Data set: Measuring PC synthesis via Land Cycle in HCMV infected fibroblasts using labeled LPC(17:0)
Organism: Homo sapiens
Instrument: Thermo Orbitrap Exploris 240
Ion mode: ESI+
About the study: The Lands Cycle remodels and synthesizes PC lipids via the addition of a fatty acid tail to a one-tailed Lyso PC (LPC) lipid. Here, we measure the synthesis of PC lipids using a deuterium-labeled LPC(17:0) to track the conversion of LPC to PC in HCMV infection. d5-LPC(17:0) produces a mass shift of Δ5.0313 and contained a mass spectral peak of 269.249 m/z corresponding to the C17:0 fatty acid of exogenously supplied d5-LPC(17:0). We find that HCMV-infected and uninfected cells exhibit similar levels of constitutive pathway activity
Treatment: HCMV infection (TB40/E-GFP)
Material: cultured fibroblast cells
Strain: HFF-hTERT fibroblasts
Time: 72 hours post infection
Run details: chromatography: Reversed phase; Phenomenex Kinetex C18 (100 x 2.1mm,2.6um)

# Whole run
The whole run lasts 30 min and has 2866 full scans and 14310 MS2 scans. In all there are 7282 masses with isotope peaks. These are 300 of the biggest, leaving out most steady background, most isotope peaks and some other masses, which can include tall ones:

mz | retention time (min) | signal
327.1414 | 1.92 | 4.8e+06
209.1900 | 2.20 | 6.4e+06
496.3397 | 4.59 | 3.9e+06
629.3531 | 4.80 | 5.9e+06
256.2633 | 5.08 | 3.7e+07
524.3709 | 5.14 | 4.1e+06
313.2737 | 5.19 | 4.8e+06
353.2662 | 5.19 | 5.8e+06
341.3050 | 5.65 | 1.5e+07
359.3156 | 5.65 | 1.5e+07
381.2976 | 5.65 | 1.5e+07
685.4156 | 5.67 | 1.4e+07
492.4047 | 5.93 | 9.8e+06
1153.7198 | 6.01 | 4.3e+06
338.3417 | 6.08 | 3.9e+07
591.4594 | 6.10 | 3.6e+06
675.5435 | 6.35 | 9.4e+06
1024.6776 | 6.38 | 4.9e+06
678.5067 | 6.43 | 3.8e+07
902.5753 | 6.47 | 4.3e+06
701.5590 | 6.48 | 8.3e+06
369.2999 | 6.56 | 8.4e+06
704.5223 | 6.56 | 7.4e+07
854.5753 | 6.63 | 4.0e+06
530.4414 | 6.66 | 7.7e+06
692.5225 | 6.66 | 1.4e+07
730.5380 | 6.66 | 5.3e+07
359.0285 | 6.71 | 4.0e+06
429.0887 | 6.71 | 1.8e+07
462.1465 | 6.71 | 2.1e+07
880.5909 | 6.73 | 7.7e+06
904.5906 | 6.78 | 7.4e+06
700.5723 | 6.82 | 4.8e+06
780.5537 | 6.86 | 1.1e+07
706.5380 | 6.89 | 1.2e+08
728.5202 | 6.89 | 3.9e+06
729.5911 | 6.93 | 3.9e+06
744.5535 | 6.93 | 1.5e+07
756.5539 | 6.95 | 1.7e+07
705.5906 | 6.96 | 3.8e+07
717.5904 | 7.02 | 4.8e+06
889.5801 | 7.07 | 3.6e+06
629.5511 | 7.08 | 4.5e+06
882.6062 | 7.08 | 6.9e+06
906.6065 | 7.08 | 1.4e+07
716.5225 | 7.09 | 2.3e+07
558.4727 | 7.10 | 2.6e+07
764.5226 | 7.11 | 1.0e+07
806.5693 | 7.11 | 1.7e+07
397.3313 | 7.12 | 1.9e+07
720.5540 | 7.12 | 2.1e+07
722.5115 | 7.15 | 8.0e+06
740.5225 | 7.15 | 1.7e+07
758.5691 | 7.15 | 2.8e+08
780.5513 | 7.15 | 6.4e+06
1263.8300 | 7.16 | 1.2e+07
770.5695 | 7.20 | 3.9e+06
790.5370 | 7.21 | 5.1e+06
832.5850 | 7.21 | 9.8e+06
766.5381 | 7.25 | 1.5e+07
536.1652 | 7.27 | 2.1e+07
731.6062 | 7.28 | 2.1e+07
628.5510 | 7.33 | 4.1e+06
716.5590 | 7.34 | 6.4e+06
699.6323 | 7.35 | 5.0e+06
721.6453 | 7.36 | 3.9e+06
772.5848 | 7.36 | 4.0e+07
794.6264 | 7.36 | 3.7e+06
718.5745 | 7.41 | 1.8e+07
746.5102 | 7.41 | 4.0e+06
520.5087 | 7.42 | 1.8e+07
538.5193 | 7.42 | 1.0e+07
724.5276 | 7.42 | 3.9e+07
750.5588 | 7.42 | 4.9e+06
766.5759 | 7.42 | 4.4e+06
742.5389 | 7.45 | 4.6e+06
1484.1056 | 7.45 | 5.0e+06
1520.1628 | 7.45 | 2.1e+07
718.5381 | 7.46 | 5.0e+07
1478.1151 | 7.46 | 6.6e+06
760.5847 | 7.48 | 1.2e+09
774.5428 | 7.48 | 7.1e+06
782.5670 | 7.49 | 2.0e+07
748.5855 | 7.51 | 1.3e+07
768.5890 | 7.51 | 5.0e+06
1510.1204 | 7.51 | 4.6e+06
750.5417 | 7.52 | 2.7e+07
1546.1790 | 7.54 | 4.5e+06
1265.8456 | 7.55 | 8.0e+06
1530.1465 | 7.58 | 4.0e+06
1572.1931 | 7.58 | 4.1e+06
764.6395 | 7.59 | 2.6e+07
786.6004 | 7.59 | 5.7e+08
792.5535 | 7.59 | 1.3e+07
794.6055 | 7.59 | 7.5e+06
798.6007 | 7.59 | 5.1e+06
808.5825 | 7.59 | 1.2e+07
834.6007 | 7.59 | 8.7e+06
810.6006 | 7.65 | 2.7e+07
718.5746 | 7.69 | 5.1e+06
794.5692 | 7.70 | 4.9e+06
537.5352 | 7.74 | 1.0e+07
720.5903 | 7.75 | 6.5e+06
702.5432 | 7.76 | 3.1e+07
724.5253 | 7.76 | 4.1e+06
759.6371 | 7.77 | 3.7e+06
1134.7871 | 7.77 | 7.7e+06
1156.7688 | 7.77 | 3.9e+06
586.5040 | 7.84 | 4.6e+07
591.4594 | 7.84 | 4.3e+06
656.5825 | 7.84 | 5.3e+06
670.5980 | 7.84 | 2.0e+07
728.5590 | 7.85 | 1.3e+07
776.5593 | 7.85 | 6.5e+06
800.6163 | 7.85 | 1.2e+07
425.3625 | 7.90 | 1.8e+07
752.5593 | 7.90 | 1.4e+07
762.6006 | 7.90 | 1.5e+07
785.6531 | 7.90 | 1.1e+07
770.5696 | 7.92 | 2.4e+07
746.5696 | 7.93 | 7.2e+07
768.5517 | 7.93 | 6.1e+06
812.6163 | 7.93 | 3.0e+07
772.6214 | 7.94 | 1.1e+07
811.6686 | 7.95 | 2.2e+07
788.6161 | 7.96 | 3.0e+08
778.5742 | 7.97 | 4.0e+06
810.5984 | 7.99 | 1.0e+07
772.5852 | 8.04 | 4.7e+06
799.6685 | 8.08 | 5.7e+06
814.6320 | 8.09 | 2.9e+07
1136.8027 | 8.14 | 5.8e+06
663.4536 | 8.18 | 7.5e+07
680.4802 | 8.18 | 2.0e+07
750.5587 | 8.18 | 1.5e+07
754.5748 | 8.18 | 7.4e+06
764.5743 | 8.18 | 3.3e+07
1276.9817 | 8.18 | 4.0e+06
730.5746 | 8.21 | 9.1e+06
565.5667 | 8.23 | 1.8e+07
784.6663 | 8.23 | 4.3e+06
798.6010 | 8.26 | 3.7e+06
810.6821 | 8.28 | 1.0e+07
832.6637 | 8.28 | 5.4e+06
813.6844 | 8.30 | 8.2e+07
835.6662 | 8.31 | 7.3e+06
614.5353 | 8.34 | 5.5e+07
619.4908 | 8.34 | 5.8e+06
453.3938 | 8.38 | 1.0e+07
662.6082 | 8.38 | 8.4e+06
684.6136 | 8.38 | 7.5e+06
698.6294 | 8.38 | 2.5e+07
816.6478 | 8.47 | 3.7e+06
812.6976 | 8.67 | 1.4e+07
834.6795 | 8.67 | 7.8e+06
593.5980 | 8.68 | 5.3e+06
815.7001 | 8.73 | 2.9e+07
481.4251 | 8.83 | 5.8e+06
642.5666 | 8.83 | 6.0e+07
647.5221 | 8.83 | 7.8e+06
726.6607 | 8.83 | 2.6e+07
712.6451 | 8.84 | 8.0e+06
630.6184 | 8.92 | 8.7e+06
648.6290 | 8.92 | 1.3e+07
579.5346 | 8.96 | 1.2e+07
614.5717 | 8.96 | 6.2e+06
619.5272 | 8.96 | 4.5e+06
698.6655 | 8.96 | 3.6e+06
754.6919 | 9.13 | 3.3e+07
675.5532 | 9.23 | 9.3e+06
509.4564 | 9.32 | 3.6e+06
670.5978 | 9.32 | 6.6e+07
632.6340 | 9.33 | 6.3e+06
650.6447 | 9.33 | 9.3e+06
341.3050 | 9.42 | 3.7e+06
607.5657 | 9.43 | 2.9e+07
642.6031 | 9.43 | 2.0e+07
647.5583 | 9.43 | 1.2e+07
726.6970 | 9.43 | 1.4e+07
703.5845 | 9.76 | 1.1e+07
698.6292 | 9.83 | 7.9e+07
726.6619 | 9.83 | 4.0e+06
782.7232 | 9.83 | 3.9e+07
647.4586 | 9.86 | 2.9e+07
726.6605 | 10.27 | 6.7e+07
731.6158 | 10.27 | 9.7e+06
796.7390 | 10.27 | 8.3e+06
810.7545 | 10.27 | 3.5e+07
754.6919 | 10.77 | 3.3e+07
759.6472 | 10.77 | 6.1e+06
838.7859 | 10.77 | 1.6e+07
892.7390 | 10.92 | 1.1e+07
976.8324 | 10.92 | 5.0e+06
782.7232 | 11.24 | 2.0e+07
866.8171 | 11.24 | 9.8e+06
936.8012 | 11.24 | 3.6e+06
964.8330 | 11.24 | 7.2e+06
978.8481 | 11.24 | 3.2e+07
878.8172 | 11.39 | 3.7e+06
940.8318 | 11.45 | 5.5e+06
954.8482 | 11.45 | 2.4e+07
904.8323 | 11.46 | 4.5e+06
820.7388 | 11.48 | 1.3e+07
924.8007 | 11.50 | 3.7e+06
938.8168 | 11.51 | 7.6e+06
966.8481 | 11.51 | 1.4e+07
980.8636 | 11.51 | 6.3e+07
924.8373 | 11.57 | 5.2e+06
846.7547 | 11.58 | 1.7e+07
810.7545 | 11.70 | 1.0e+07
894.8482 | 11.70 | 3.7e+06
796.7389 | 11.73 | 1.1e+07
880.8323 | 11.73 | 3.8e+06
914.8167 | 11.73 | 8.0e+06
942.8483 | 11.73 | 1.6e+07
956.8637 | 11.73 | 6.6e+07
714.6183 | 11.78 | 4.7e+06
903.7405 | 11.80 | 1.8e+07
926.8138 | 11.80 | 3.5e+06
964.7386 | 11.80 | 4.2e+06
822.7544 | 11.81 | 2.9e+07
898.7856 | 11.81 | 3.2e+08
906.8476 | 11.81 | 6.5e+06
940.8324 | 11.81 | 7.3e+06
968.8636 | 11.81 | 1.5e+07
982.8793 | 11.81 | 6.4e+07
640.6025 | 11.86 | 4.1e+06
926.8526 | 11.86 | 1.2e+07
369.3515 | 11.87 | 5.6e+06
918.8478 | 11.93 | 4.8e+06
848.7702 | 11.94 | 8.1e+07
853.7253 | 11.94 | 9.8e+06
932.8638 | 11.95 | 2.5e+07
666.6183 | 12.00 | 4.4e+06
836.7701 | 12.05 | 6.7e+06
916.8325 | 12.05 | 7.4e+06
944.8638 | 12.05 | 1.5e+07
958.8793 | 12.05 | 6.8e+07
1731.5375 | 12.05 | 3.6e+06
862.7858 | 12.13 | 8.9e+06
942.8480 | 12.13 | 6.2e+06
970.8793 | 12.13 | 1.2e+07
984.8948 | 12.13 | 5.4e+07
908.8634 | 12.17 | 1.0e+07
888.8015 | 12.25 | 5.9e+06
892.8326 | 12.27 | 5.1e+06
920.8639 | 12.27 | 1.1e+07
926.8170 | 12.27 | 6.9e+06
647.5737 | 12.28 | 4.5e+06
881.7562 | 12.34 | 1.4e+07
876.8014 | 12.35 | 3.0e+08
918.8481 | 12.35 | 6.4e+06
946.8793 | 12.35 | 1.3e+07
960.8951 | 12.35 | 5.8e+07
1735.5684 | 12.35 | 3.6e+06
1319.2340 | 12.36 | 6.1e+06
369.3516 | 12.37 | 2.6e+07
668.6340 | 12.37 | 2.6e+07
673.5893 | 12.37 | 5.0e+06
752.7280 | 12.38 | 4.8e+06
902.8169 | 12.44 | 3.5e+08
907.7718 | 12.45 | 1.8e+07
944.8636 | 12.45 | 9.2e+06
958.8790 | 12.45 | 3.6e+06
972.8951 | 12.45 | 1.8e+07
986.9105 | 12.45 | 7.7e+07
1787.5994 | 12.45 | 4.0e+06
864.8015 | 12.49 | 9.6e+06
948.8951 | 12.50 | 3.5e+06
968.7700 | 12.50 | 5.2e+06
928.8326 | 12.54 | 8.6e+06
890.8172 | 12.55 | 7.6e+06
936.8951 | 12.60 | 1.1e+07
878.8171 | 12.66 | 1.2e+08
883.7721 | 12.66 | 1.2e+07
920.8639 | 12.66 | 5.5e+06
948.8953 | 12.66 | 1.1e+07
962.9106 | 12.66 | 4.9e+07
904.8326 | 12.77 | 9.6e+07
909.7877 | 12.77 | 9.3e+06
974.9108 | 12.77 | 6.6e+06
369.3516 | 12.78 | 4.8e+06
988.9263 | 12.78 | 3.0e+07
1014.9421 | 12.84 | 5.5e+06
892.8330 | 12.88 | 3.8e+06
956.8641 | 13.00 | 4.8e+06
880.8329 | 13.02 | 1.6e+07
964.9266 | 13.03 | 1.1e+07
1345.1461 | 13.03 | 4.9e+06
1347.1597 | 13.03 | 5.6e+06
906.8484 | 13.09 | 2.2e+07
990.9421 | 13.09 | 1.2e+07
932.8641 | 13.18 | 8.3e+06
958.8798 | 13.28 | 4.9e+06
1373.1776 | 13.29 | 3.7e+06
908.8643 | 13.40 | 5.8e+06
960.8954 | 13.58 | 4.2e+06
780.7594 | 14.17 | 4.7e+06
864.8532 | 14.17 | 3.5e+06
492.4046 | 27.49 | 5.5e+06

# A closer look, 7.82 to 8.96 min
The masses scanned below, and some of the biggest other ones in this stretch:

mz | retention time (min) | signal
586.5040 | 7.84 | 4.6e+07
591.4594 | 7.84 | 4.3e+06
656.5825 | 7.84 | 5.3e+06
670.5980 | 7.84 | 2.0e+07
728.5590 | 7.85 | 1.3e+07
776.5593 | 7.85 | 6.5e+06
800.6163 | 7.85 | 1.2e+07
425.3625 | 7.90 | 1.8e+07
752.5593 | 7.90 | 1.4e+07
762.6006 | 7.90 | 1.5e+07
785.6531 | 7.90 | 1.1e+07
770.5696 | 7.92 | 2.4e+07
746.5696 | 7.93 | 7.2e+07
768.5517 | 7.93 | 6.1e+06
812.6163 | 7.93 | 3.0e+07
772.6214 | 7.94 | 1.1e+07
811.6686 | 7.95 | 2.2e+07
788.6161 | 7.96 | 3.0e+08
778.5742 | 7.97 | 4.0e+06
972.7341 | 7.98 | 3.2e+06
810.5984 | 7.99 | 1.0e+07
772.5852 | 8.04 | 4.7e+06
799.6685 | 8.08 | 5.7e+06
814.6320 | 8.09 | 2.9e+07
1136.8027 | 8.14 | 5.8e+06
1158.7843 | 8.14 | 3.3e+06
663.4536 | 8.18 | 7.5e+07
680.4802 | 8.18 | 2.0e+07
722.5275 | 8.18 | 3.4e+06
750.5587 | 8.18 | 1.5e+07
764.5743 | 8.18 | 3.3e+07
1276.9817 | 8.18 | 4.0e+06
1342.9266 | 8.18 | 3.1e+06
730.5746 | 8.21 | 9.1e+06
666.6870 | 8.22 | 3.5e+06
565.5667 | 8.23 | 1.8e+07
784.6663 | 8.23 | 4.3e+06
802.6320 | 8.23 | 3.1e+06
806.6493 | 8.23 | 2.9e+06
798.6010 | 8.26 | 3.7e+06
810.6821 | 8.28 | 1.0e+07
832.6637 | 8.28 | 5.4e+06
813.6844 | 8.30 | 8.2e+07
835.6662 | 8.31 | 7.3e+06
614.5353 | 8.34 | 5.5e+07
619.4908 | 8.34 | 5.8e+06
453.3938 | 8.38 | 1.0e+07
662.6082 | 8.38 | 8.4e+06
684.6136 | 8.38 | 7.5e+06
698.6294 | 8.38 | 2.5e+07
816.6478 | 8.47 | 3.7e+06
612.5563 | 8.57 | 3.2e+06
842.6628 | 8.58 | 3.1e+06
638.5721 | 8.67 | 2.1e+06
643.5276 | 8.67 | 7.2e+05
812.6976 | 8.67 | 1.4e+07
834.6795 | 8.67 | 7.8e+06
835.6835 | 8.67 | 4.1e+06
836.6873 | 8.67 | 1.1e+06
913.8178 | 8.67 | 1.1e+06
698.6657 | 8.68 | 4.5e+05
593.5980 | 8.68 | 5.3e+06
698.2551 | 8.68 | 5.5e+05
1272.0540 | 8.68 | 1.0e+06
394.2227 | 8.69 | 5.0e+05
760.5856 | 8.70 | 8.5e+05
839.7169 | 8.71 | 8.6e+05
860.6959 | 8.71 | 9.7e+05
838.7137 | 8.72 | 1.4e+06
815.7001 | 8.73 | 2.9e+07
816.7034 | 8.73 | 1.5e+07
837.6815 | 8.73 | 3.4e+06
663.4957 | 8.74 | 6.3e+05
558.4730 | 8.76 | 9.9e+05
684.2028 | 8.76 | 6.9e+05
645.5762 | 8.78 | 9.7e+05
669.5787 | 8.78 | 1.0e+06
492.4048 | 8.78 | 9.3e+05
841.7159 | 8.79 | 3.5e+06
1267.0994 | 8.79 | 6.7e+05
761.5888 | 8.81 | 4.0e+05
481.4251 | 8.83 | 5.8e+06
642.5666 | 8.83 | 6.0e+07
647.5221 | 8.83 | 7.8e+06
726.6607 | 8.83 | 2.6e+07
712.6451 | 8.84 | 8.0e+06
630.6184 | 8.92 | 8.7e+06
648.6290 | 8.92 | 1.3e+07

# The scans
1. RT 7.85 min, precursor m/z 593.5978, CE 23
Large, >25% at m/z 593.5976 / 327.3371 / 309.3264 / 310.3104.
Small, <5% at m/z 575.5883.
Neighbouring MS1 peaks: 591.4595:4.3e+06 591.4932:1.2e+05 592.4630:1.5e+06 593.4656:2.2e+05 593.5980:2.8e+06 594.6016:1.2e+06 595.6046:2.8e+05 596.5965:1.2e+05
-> Tentatively CCCCCCCCCCCCCCCCCC(=O)NCCNC(=O)CCCCCCCCCCCCCCCCC or a related isomer (C38H76N2O2, [M+H]+).
Peak formulas, by exact mass: 309.3264 C20H41N2+; 310.3104 C20H40NO+; 327.3371 C20H43N2O+; 575.5883 C38H75N2O+ (H2O lost); 593.5976 C38H77N2O2+ (precursor)

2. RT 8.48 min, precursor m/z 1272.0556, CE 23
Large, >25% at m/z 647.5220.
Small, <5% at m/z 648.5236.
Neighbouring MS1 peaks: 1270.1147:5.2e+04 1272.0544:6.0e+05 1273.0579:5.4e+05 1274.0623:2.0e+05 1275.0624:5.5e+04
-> Composition C76H144NaO12+; not identified further. Another ion of the same compound would help confirm this. Much of the strong signal is not assigned to this ion.

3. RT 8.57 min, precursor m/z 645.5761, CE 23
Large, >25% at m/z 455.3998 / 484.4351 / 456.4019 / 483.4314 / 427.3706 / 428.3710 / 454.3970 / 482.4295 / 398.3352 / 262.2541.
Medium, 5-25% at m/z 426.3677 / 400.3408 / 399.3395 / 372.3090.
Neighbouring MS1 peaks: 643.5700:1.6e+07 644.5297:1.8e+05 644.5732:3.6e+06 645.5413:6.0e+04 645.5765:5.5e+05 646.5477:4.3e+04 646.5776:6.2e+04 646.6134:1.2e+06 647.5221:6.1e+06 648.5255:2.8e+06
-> Ion formula probably C37H77N2O6+. Another ion of the same compound would help confirm this.

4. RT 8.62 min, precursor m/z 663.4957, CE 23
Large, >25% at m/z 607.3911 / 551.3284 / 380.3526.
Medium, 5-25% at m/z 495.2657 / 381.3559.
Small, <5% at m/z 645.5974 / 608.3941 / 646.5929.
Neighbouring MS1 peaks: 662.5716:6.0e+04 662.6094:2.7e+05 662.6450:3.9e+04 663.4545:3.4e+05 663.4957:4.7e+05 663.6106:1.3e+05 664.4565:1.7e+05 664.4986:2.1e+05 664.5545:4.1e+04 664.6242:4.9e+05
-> Composition C38H72KO6+; not identified further. Another ion of the same compound would help confirm this. Much of the strong signal is not assigned to this ion. The spectrum may be mixed.

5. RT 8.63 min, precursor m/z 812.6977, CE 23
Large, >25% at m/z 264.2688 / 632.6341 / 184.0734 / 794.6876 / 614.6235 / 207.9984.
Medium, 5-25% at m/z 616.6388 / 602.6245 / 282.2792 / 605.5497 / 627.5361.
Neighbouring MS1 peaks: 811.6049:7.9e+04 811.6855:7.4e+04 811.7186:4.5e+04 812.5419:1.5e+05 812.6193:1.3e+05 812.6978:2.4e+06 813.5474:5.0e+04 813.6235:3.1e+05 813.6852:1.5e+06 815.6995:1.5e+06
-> Fragments are those of a hexosylceramide. Mass fits HexCer 18:1;O2/24:0, C48H93NO8, as [M+H]+.
Peak formulas, by exact mass: 264.2688 C18H34N+; 282.2792 C18H36NO+; 602.6245 C41H80NO+; 605.5497 C39H73O4+; 614.6235 C42H80NO+; 616.6388 C42H82NO+; 632.6341 C42H82NO2+; 794.6876 C48H92NO7+ (H2O lost)

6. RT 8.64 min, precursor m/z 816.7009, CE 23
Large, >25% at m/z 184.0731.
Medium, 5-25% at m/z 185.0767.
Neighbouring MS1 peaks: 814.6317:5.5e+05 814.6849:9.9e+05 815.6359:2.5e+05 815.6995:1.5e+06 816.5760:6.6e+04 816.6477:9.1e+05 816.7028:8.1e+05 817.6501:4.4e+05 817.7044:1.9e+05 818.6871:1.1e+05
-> Likely the lipid SM 42:1;O2 (C47H95N2O6P, [M+H]+). What was isolated is the M+1 isotope of that ion. The spectrum may be mixed.

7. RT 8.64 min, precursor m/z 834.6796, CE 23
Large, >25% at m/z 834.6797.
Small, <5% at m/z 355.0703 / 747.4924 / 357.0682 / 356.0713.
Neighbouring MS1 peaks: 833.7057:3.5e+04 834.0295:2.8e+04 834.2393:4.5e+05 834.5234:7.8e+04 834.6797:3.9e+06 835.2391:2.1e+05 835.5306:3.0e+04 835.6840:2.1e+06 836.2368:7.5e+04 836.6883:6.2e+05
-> Appears at about the same time as scan 5, and the two masses fit one molecule, C48H93NO8, as [M+H]+ there and [M+Na]+ here. The ion is then C48H93NNaO8+.

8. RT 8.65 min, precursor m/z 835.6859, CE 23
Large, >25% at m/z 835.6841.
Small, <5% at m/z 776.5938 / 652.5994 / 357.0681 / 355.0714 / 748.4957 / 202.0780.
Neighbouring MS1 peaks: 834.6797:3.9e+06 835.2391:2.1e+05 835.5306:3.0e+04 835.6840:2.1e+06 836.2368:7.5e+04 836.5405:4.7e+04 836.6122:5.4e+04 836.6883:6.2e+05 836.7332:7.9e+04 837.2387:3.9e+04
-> Ion formula probably C48H93NNaO8+. What was isolated is the M+1 isotope of that ion.

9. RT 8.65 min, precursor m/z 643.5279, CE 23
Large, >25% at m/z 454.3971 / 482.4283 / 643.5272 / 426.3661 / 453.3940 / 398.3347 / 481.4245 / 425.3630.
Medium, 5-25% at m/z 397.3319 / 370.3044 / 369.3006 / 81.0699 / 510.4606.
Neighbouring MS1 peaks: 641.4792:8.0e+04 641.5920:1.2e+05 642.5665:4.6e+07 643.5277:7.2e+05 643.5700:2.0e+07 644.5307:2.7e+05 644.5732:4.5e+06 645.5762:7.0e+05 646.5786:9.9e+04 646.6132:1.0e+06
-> Composition C39H72NaO5+; not identified further. Another ion of the same compound would help confirm this. The spectrum may be mixed.

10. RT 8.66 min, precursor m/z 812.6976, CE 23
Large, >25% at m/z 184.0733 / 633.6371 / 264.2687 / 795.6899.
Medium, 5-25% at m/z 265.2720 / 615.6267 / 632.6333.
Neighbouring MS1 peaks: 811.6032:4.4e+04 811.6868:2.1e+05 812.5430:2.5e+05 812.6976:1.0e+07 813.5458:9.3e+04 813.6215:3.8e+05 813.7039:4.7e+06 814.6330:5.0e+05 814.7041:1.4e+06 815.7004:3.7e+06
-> The fragments point to hexosylceramide: HexCer 18:1;O2/24:0, C48H93NO8, [M+H]+.
Peak formulas, by exact mass: 264.2687 C18H34N+; 632.6333 C42H82NO2+

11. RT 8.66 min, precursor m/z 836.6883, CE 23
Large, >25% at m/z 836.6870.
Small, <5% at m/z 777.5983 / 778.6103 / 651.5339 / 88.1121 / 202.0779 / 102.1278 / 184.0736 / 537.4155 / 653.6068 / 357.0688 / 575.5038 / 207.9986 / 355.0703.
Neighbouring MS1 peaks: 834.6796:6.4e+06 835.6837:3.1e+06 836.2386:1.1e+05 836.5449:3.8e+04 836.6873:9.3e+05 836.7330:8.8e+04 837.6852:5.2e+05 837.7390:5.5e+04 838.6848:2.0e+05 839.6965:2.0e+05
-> Formula: undetermined. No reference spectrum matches.

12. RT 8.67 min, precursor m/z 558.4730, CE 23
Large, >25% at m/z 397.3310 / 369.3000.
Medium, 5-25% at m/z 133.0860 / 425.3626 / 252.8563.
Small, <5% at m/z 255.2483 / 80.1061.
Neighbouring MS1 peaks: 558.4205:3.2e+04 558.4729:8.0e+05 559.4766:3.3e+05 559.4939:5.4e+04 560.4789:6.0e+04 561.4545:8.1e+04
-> C32H64NO6+; most likely C32H60O6 as [M+NH4]+. No structure assigned.
Peak formulas, by exact mass: 369.3000 C22H41O4+; 397.3310 C24H45O4+; 425.3626 C26H49O4+

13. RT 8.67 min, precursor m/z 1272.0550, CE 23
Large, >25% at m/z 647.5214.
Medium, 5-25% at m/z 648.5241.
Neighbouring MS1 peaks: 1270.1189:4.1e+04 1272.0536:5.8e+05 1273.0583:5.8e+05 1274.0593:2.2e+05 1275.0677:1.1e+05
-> Elutes with scan 4, and the two masses fit one molecule, C38H72O6, as [M+K]+ there and [2M+Na]+ here. The ion is then C76H144NaO12+.

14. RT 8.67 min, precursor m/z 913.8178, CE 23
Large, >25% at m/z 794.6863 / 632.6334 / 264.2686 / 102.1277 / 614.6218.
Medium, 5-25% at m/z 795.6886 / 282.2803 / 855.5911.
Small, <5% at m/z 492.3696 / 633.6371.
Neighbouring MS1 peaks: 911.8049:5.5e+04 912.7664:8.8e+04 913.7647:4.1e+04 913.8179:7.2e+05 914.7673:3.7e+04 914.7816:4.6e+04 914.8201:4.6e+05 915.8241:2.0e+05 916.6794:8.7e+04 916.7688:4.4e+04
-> Ion formula probably C54H109N2O8+.
Peak formulas, by exact mass: 102.1277 C6H16N+; 264.2686 C18H34N+; 492.3696 C29H50NO5+; 632.6334 C42H82NO2+

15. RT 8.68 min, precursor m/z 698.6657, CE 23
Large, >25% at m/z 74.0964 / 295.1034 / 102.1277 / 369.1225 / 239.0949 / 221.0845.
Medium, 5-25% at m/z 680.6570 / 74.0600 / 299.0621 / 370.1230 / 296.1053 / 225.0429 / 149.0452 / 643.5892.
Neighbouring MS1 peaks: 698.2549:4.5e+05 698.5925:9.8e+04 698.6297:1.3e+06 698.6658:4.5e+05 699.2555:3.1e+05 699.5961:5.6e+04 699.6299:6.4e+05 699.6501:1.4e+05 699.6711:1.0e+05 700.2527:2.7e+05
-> Ion formula probably C43H88NO5+. The spectrum may be mixed.

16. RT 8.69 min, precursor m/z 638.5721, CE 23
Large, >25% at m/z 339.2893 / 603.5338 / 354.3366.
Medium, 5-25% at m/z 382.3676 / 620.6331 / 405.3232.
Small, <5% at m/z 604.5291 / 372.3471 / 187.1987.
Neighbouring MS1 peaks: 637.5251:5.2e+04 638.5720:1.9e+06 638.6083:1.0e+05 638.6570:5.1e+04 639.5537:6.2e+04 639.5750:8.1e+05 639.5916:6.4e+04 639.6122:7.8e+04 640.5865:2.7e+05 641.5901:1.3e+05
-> Composition C39H76NO5+; not identified further.
Peak formulas, by exact mass: 339.2893 C21H39O3+; 354.3366 C22H44NO2+; 372.3471 C22H46NO3+; 382.3676 C24H48NO2+; 603.5338 C39H71O4+ (H2O + NH3 lost); 604.5291 C38H70NO4+

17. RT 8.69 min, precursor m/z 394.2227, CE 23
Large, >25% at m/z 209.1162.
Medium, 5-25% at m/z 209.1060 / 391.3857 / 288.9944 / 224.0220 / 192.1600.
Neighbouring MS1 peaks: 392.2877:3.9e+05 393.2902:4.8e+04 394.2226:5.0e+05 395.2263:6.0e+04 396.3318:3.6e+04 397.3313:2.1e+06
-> Ion formula probably C21H32NO6+. A better scan would help confirm this.
Chance of each structure for C21H28O6 [M+NH4]+: Bisphenol A bis(2,3-dihydroxypropyl) ether, CC(C)(c1ccc(OCC(O)CO)cc1)c1ccc(OCC(O)CO)cc1 0.12; other 0.88
Peak formulas, by exact mass: 192.1600 C9H22NO3+; 209.1162 C12H17O3+

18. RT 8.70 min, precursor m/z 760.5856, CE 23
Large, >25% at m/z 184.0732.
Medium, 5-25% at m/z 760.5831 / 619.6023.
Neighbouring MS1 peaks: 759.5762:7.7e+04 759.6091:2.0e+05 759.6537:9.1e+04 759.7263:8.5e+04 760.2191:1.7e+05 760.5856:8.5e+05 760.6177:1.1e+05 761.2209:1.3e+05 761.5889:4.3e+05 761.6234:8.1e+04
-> [M+H]+ of PC 34:1, C42H82NO8P (rule-based lipid annotation).
Peak formulas, by exact mass: 184.0732 C5H15NO4P+; 619.6023 C41H79O3+; 760.5831 C42H83NO8P+ (precursor)

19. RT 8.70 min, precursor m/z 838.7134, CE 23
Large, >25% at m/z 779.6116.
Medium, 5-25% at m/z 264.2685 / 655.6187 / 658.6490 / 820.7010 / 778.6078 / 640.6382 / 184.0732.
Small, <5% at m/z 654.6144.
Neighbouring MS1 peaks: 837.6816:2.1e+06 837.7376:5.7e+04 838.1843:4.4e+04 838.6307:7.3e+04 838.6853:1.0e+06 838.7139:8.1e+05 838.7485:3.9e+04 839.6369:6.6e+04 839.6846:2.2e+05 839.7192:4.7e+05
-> Composition C50H96NO8+; not identified further. A better scan would help confirm this. The spectrum may be mixed.

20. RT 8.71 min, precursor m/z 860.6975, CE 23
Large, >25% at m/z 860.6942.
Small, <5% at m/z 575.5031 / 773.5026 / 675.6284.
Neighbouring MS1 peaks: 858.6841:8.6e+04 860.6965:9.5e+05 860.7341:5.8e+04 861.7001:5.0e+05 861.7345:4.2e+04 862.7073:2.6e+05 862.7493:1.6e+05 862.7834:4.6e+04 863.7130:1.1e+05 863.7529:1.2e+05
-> Tentatively the lipid HexCer 44:2;O2 (C50H95NO8, [M+Na]+). Another ion of the same compound would help confirm this.
Peak formulas, by exact mass: 575.5031 C37H67O4+; 675.6284 C44H83O4+; 860.6942 C50H95NNaO8+ (precursor)

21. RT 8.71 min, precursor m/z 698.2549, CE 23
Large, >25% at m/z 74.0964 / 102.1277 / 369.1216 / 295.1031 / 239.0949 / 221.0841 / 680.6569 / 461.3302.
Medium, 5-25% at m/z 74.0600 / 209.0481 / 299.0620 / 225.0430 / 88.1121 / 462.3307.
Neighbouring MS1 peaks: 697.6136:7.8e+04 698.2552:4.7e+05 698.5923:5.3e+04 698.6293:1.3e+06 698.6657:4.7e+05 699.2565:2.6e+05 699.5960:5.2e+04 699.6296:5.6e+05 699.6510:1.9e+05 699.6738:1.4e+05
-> Formula: undetermined. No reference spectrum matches. The spectrum may be mixed.

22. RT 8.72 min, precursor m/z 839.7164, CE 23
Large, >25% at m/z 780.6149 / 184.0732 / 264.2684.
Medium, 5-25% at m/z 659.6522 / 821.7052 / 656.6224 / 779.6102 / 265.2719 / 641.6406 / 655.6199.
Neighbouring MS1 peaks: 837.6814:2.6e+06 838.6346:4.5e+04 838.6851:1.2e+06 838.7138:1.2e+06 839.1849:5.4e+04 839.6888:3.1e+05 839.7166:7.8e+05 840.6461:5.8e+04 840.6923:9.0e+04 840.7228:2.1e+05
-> Precursor loses H2O to 821.7052, C6H12O6 to 659.6522. Formula: undetermined. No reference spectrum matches.

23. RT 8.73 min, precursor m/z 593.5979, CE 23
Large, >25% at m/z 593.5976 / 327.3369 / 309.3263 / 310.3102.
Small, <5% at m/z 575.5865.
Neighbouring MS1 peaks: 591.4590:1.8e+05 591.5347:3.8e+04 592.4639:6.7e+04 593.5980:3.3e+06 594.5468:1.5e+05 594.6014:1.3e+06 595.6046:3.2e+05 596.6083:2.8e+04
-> Tentatively CCCCCCCCCCCCCCCCCC(=O)NCCNC(=O)CCCCCCCCCCCCCCCCC or a related isomer (C38H76N2O2, [M+H]+). Class: Fatty Acyls.
Peak formulas, by exact mass: 309.3263 C20H41N2+; 310.3102 C20H40NO+; 327.3369 C20H43N2O+; 575.5865 C38H75N2O+ (H2O lost); 593.5976 C38H77N2O2+ (precursor)

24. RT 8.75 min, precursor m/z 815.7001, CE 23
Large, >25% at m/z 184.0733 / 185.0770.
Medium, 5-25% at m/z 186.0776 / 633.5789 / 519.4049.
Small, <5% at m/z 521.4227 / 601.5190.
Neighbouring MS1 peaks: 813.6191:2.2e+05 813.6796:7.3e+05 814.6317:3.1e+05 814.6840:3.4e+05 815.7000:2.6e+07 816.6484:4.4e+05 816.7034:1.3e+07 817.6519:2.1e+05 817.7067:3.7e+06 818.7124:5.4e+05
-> SM 42:1;O2, C47H95N2O6P, [M+H]+; sphingomyelin by its class-specific fragments.
Peak formulas, by exact mass: 184.0733 C5H15NO4P+

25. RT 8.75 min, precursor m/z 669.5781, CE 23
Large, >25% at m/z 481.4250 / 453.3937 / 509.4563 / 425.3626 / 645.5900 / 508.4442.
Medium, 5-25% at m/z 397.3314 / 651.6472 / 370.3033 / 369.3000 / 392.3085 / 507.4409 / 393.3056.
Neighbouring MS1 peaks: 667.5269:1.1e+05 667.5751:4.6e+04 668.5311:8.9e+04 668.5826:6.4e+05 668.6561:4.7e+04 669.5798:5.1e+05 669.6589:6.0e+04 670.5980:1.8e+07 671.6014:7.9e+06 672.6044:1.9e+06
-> Ion formula probably C39H77N2O6+. Another ion of the same compound would help confirm this.
Peak formulas, by exact mass: 369.3000 C22H41O4+; 397.3314 C24H45O4+; 425.3626 C26H49O4+; 453.3937 C28H53O4+; 481.4250 C30H57O4+; 507.4409 C32H59O4+; 509.4563 C32H61O4+

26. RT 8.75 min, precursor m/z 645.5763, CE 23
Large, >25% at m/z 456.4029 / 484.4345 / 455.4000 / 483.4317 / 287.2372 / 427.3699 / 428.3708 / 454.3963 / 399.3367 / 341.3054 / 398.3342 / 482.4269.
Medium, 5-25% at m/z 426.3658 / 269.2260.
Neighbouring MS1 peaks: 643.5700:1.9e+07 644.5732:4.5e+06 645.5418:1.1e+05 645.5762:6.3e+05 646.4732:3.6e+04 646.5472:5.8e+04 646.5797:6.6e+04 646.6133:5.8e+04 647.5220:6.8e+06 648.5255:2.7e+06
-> Composition C37H77N2O6+; not identified further. Another ion of the same compound would help confirm this.

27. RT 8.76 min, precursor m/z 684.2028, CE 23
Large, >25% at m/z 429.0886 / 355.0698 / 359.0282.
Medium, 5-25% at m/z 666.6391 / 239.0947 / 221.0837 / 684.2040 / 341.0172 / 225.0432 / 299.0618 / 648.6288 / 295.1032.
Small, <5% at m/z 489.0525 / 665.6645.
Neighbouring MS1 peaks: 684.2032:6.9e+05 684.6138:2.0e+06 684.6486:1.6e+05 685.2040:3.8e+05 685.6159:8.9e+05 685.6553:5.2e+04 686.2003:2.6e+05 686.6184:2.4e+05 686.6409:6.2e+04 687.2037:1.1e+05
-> Likely siloxane background ion. The spectrum may be mixed.

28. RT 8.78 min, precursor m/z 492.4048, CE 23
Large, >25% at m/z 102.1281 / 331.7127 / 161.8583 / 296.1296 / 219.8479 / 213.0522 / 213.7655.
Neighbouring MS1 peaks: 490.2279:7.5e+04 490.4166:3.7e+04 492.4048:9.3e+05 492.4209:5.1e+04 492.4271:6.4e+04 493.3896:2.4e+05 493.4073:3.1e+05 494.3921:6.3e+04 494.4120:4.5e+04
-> Ion formula probably C30H54NO4+.

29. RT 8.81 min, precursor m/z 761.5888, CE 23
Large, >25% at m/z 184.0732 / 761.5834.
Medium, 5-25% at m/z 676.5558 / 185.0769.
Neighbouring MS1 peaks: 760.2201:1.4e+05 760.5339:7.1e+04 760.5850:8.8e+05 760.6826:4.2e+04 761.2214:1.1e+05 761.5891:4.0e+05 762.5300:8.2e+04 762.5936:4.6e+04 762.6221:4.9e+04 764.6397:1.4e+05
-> Lipid PC 34:1 (C42H82NO8P, [M+H]+); chains and positions are not fixed. What was isolated is the M+1 isotope of that ion.

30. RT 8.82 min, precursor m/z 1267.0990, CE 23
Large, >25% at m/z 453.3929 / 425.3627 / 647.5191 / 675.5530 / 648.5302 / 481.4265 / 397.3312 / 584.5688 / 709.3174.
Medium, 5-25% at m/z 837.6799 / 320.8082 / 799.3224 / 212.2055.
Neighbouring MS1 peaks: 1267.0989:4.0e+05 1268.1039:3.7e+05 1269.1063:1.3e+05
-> Ion formula probably C76H148NO12+.
Peak formulas, by exact mass: 397.3312 C24H45O4+; 425.3627 C26H49O4+; 453.3929 C28H53O4+; 481.4265 C33H55NO+•; 837.6799 C50H93O9+

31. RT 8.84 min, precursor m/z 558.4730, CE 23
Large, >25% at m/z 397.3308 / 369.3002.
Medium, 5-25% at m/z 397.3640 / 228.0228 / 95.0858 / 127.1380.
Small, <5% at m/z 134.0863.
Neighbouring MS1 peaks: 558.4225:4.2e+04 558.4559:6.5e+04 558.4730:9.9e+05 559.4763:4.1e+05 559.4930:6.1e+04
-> C32H64NO6+; most likely C32H60O6 as [M+NH4]+. No structure assigned.
Peak formulas, by exact mass: 95.0858 C7H11+; 369.3002 C22H41O4+; 397.3308 C24H45O4+

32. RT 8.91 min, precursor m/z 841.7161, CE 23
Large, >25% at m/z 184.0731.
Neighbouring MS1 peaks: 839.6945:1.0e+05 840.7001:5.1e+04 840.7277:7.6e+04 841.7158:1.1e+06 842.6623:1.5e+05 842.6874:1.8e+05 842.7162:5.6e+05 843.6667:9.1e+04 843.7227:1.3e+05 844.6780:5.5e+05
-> Tentatively the lipid SM 44:2;O2 (C49H97N2O6P, [M+H]+).
Peak formulas, by exact mass: 184.0731 C5H15NO4P+

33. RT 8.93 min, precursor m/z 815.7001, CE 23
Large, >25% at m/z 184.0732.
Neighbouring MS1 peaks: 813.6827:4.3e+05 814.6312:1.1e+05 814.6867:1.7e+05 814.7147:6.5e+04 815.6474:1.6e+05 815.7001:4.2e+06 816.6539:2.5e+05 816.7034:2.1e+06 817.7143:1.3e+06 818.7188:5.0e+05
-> C47H96N2O6P+; most likely C47H95N2O6P as [M+H]+. No structure assigned.
Peak formulas, by exact mass: 184.0732 C5H15NO4P+

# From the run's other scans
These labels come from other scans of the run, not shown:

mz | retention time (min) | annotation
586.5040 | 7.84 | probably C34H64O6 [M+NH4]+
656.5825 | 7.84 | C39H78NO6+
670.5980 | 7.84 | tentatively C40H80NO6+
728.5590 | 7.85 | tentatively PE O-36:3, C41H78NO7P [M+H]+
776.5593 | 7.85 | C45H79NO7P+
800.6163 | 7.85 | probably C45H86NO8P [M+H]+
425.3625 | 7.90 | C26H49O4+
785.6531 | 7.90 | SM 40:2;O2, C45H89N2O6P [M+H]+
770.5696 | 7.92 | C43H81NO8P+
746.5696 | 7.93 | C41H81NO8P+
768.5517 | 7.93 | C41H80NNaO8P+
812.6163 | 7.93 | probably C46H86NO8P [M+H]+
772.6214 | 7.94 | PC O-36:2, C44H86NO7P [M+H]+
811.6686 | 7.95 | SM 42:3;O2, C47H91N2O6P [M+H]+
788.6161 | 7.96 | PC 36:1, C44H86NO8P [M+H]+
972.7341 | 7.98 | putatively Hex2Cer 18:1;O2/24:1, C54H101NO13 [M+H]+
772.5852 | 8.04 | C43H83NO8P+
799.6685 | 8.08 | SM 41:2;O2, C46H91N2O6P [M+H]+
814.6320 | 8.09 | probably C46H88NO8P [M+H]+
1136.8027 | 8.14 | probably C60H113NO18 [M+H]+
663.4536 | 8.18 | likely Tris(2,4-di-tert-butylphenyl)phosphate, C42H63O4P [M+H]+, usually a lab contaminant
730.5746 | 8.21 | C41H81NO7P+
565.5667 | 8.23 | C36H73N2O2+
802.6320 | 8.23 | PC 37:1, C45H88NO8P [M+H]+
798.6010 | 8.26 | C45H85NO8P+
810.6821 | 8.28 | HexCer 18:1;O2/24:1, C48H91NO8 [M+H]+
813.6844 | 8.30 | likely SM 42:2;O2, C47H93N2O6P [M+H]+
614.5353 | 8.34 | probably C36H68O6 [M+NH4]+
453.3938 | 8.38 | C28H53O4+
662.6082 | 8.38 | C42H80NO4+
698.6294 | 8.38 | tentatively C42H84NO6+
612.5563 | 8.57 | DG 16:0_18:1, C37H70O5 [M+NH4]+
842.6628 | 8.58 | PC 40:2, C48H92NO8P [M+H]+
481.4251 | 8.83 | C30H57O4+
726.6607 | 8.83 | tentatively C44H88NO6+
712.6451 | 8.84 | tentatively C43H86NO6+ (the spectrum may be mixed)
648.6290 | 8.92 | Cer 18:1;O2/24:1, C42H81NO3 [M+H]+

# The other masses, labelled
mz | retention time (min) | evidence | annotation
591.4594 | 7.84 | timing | probably [M+Na]+ of the molecule that gives 586.5040 (C34H64O6)
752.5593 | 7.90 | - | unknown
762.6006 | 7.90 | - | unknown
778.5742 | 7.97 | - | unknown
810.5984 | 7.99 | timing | probably [M+Na]+ of the molecule that gives 788.6161 (PC 36:1)
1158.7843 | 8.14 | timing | probably [M+Na]+ of the molecule that gives 1136.8027 (C60H113NO18)
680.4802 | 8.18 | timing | probably [M+NH4]+ of the molecule that gives 663.4536 (likely Tris(2,4-di-tert-butylphenyl)phosphate), usually a lab contaminant
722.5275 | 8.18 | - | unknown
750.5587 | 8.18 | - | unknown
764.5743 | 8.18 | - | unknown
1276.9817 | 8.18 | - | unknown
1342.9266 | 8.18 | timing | probably [2M+NH4]+ of the molecule that gives 663.4536 (likely Tris(2,4-di-tert-butylphenyl)phosphate), usually a lab contaminant
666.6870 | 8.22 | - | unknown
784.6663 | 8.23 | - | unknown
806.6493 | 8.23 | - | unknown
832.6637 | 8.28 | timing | probably [M+Na]+ of the molecule that gives 810.6821 (HexCer 18:1;O2/24:1)
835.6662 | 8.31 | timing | probably [M+Na]+ of the molecule that gives 813.6844 (likely SM 42:2;O2)
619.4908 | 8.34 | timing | probably [M+Na]+ of the molecule that gives 614.5353 (C36H68O6)
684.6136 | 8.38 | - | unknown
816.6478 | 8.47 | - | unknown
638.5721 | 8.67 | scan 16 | C39H76NO5+
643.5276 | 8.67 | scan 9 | probably C39H72NaO5+ (the spectrum may be mixed)
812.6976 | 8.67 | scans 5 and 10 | HexCer 18:1;O2/24:0, C48H93NO8 [M+H]+
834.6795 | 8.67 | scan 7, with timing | probably [M+Na]+ of the molecule that gives 812.6976 (HexCer 18:1;O2/24:0)
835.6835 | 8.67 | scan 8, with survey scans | probably an isotope peak of 834.6795
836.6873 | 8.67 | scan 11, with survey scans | probably an isotope peak of 834.6795
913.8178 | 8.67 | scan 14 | tentatively C54H109N2O8+
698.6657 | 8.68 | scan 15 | tentatively C43H88NO5+ (the spectrum may be mixed)
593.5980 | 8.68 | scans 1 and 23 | tentatively CCCCCCCCCCCCCCCCCC(=O)NCCNC(=O)CCCCCCCCCCCCCCCCC or an isomer, C38H76N2O2 [M+H]+, usually a lab contaminant
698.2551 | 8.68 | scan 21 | unknown
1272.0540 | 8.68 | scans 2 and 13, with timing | probably [2M+Na]+ of the molecule that gives 663.4957 (C38H72O6)
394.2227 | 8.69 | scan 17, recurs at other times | tentatively C21H32NO6+ (perhaps background, or a peak's tail)
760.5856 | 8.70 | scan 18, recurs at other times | PC 34:1, C42H82NO8P [M+H]+ (perhaps background, or a peak's tail)
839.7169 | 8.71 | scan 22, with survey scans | probably an isotope peak of 838.7137
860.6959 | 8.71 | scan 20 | tentatively HexCer 44:2;O2, C50H95NO8 [M+Na]+
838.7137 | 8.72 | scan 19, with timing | probably [M+H]+ of the molecule that gives 860.6959 (tentatively HexCer 44:2;O2)
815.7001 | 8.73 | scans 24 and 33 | SM 42:1;O2, C47H95N2O6P [M+H]+
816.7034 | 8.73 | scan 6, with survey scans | probably an isotope peak of 815.7001
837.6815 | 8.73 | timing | probably [M+Na]+ of the molecule that gives 815.7001 (SM 42:1;O2)
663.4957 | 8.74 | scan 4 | probably C38H72KO6+ (the spectrum may be mixed), which with 647.5221, 642.5666 and 1272.0540 fits [M+K]+ of C38H72O6
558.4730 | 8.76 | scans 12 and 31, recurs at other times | probably C32H60O6 [M+NH4]+ (perhaps background, or a peak's tail)
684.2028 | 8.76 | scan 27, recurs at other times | probably a siloxane background ion (perhaps background, or a peak's tail)
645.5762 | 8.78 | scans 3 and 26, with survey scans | probably an isotope peak of 642.5666, and not the ion that its scan alone suggests
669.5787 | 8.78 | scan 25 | tentatively C39H77N2O6+
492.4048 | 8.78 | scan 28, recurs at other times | tentatively C30H54NO4+ (perhaps background, or a peak's tail)
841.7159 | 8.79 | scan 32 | tentatively SM 44:2;O2, C49H97N2O6P [M+H]+
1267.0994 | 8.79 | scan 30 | tentatively C76H148NO12+
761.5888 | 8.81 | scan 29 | perhaps an isotope peak of C42H83NO8P+
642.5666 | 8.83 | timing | probably [M+NH4]+ of the molecule that gives 663.4957 (C38H72O6)
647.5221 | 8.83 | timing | probably [M+Na]+ of the molecule that gives 663.4957 (C38H72O6)
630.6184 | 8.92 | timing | probably [M+H-H2O]+ of the molecule that gives 648.6290 (Cer 18:1;O2/24:1)

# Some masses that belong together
- At 7.84 min, 2 masses probably come from one molecule, C34H64O6: 586.5040 [M+NH4]+ and 591.4594 [M+Na]+.
- At 7.96 min, 2 masses probably come from one molecule, PC 36:1 (C44H86NO8P): 788.6161 [M+H]+ and 810.5984 [M+Na]+.
- At 8.14 min, 2 masses probably come from one molecule, C60H113NO18: 1136.8027 [M+H]+ and 1158.7843 [M+Na]+.
- At 8.18 min, 3 masses probably come from one molecule, likely Tris(2,4-di-tert-butylphenyl)phosphate (C42H63O4P), usually a lab contaminant: 663.4536 [M+H]+, 680.4802 [M+NH4]+ and 1342.9266 [2M+NH4]+.
- At 8.28 min, 2 masses probably come from one molecule, HexCer 18:1;O2/24:1 (C48H91NO8): 810.6821 [M+H]+ and 832.6637 [M+Na]+.
- At 8.30 min, 2 masses probably come from one molecule, likely SM 42:2;O2 (C47H93N2O6P): 813.6844 [M+H]+ and 835.6662 [M+Na]+.
- At 8.34 min, 2 masses probably come from one molecule, C36H68O6: 614.5353 [M+NH4]+ and 619.4908 [M+Na]+.
- At 8.67 min, 2 masses probably come from one molecule, HexCer 18:1;O2/24:0 (C48H93NO8): 812.6976 [M+H]+ and 834.6795 [M+Na]+.
- At 8.71 min, 2 masses probably come from one molecule, tentatively HexCer 44:2;O2 (C50H95NO8): 860.6959 [M+Na]+ and 838.7137 [M+H]+.
- At 8.73 min, 2 masses probably come from one molecule, SM 42:1;O2 (C47H95N2O6P): 815.7001 [M+H]+ and 837.6815 [M+Na]+.
- At 8.74 min, 4 masses probably come from one molecule, C38H72O6: 663.4957 [M+K]+, 647.5221 [M+Na]+, 642.5666 [M+NH4]+ and 1272.0540 [2M+Na]+.
- At 8.92 min, 2 masses probably come from one molecule, Cer 18:1;O2/24:1 (C42H81NO3): 648.6290 [M+H]+ and 630.6184 [M+H-H2O]+.